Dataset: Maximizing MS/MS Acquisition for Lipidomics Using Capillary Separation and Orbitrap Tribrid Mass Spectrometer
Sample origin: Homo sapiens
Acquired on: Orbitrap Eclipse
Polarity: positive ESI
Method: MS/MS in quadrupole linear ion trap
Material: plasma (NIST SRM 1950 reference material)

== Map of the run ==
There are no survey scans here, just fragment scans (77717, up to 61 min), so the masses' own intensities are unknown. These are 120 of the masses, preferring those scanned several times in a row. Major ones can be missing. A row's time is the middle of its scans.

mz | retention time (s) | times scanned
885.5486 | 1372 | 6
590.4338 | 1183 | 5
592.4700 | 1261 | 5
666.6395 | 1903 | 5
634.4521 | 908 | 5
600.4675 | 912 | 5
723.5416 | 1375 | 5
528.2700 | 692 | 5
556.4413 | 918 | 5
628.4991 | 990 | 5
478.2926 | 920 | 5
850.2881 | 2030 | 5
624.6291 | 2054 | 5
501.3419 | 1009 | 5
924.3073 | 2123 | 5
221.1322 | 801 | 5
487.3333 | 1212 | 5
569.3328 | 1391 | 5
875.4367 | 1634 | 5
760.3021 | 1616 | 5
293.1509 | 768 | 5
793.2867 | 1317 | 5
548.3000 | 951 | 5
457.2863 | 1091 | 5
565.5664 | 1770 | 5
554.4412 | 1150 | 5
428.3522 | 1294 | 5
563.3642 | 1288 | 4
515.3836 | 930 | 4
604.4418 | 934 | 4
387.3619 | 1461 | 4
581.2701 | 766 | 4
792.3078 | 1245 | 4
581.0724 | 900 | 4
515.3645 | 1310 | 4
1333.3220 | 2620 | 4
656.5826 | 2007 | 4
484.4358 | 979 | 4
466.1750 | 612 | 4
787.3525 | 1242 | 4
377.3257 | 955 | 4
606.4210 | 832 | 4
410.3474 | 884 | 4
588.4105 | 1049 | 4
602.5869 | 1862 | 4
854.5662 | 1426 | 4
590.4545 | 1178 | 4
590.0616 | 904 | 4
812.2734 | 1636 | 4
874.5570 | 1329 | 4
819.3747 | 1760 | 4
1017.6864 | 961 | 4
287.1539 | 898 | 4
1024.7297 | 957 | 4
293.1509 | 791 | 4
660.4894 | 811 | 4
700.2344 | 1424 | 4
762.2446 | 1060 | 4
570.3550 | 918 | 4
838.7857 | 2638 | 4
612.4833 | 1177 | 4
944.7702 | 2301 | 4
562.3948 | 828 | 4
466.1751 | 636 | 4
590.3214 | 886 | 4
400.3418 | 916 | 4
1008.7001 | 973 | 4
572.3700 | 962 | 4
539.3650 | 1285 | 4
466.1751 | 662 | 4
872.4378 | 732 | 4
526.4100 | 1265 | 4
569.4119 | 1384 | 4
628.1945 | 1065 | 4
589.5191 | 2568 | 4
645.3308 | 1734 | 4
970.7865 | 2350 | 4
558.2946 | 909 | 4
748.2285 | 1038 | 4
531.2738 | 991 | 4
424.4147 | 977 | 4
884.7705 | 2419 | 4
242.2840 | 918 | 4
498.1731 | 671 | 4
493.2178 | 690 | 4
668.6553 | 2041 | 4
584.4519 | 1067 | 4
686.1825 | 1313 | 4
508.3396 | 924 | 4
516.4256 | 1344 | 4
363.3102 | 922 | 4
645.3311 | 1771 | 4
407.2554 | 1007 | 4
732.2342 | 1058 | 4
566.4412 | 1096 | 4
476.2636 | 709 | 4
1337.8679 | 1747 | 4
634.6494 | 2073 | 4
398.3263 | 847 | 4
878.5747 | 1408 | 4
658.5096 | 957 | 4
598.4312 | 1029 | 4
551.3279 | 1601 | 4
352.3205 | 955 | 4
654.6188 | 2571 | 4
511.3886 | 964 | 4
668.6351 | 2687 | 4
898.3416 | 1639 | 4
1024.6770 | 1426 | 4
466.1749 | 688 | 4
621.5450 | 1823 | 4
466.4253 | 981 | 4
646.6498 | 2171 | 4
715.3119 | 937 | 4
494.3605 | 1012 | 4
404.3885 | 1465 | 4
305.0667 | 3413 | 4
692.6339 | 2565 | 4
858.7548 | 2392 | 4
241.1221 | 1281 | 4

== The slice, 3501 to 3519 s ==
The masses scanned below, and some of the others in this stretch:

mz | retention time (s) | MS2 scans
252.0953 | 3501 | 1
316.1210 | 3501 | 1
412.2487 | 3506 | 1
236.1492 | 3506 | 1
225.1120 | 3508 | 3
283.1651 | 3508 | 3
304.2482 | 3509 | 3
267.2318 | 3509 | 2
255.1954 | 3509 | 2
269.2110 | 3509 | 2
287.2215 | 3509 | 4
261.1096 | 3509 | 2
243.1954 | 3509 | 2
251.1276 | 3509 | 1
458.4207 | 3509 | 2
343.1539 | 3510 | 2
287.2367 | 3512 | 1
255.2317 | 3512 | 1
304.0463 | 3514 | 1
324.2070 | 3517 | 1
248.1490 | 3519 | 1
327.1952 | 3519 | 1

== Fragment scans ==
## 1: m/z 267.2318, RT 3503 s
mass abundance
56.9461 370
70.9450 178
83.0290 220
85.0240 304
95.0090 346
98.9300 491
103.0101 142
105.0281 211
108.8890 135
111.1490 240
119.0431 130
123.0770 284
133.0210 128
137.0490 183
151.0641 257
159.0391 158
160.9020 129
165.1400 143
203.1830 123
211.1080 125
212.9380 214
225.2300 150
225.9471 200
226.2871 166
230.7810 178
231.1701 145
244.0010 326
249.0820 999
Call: Ion formula probably C17H31O2+. Much of the strong signal is not assigned to this ion.

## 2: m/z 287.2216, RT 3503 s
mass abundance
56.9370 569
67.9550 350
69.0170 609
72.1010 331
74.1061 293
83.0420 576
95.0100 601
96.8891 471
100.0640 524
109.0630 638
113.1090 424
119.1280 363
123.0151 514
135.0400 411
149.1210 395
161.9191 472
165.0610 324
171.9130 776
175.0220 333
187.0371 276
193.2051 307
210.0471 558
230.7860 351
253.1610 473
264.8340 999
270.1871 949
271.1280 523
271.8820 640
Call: Ion formula probably C16H31O4+. This scan alone may not settle the call. Much of the strong signal is not assigned to this ion.

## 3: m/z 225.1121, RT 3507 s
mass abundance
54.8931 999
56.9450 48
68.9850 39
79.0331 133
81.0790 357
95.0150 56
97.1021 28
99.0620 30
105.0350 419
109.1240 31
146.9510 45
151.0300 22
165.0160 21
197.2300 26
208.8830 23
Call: Composition C12H17O4+; not identified further. This scan alone may not settle the call.

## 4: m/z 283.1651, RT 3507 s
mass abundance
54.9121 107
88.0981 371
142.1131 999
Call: Ion formula probably C14H23N2O4+. This scan alone may not settle the call. Much of the strong signal is not assigned to this ion.

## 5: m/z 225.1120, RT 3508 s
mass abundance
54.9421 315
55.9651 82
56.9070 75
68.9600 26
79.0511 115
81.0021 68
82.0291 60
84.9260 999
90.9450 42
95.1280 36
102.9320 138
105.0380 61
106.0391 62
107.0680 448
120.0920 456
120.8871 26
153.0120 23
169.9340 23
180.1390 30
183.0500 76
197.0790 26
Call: Composition C12H17O4+; not identified further. This scan alone may not settle the call. Much of the strong signal is not assigned to this ion.

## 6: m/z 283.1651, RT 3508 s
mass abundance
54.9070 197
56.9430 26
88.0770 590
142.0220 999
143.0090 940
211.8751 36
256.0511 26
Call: Ion formula probably C14H23N2O4+. This scan alone may not settle the call.

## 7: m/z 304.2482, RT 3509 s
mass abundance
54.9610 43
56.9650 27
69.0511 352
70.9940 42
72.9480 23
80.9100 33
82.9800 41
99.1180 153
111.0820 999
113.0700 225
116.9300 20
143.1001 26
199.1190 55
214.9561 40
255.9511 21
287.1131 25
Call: Composition C16H34NO4+; not identified further. This scan alone may not settle the call. Much of the strong signal is not assigned to this ion.

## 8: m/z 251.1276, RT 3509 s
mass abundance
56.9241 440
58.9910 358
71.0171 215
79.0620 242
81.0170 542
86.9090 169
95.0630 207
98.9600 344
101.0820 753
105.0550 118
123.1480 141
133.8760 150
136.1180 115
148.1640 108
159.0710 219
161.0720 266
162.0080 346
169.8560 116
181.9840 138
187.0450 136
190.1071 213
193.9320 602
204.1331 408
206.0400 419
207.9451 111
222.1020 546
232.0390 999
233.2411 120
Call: Composition C14H19O4+; not identified further. This scan alone may not settle the call. Much of the strong signal is not assigned to this ion.

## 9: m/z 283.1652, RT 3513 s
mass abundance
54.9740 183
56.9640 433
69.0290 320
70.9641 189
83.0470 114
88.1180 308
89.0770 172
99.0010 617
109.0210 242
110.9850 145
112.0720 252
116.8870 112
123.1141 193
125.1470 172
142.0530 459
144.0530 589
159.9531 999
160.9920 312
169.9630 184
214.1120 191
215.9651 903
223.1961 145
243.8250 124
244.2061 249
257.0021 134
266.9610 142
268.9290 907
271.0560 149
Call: Ion formula probably C14H23N2O4+. This scan alone may not settle the call. Much of the strong signal is not assigned to this ion.

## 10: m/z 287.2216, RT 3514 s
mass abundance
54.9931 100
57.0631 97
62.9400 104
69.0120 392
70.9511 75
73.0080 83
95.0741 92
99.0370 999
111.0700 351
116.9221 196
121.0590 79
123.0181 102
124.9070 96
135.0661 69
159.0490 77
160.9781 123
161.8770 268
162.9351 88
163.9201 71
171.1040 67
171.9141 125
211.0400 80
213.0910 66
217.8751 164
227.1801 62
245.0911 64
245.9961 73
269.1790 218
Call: Ion formula probably C16H31O4+. This scan alone may not settle the call. Much of the strong signal is not assigned to this ion.

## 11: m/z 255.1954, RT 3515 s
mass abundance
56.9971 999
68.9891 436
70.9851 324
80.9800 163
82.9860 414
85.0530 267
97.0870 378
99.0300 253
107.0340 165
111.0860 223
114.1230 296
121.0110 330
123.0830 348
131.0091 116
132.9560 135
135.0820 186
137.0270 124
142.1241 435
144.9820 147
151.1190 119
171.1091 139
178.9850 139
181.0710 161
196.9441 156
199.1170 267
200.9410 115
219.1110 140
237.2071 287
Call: Composition C15H27O3+; not identified further. Much of the strong signal is not assigned to this ion.

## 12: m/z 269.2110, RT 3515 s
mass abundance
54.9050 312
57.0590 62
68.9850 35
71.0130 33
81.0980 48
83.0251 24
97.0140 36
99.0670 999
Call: Ion formula probably C16H29O3+. Another ion of the same compound would help confirm this. Much of the strong signal is not assigned to this ion.

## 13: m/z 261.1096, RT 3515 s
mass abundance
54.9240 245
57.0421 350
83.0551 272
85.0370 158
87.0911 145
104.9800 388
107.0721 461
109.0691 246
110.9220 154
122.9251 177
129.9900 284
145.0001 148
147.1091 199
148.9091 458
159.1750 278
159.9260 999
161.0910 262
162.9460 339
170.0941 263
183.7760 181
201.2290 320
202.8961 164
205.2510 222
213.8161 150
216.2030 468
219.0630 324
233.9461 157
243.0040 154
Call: Precursor loses C3H6 to 219.0630. No formula scored well. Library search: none.

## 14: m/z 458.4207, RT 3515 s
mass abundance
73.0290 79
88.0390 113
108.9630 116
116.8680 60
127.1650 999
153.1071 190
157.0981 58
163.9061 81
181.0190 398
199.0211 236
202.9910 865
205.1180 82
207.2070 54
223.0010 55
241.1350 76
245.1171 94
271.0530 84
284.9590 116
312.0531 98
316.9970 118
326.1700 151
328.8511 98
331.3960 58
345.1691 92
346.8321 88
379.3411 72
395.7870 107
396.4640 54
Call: Fragment formulas: 88.0390 C3H6NO2+, 73.0290 C3H5O2+. Ion formula probably C27H56NO4+. Much of the strong signal is not assigned to this ion.

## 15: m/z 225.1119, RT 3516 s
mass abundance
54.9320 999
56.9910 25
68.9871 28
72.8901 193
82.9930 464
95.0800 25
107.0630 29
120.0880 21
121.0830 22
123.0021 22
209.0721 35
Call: Composition C12H17O4+; not identified further. This scan alone may not settle the call. Much of the strong signal is not assigned to this ion.

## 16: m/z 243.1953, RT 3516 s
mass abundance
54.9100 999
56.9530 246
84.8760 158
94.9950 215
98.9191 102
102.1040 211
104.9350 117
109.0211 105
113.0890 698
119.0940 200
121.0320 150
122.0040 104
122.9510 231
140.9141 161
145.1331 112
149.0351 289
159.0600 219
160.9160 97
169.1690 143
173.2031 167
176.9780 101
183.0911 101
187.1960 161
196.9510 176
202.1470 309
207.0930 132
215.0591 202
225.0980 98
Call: No formula scored well. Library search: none.

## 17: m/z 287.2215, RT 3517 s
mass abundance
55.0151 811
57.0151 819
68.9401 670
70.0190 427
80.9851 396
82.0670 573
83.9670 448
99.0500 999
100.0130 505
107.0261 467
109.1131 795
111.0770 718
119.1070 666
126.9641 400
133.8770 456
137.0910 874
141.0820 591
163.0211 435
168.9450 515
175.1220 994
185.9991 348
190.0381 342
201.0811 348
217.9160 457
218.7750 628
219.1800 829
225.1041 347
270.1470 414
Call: Ion formula probably C16H31O4+. Much of the strong signal is not assigned to this ion.

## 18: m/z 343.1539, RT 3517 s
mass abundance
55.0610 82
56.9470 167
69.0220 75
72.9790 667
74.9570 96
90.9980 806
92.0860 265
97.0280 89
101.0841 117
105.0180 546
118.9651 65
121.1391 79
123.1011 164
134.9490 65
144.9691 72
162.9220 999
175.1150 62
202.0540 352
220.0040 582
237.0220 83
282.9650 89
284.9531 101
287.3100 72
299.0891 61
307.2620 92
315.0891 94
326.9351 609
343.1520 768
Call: No formula scored well. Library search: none.

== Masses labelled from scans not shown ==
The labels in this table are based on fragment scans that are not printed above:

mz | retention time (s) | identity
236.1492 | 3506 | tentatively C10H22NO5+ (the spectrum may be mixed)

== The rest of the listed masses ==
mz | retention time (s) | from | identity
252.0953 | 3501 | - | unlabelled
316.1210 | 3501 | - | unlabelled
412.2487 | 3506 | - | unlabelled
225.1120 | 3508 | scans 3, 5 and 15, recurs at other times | probably C12H17O4+ (perhaps background, or a peak's tail)
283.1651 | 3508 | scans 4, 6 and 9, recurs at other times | tentatively C14H23N2O4+ (the spectrum may be mixed) (perhaps background, or a peak's tail)
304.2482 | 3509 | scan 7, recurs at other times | probably C16H34NO4+ (the spectrum may be mixed) (perhaps background, or a peak's tail)
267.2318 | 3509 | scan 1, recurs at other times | tentatively C17H31O2+ (the spectrum may be mixed) (perhaps background, or a peak's tail)
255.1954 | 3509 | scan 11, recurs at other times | probably C15H27O3+ (the spectrum may be mixed) (perhaps background, or a peak's tail)
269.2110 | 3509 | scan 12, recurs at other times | tentatively C16H29O3+ (the spectrum may be mixed) (perhaps background, or a peak's tail)
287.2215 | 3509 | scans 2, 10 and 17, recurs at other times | tentatively C16H31O4+ (the spectrum may be mixed) (perhaps background, or a peak's tail)
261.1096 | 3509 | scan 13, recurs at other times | unlabelled (perhaps background, or a peak's tail)
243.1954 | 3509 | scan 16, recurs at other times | unlabelled (perhaps background, or a peak's tail)
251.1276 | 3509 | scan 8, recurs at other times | probably C14H19O4+ (the spectrum may be mixed) (perhaps background, or a peak's tail)
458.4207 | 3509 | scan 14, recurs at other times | tentatively C27H56NO4+ (the spectrum may be mixed) (perhaps background, or a peak's tail)
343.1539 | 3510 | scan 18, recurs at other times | unlabelled (perhaps background, or a peak's tail)
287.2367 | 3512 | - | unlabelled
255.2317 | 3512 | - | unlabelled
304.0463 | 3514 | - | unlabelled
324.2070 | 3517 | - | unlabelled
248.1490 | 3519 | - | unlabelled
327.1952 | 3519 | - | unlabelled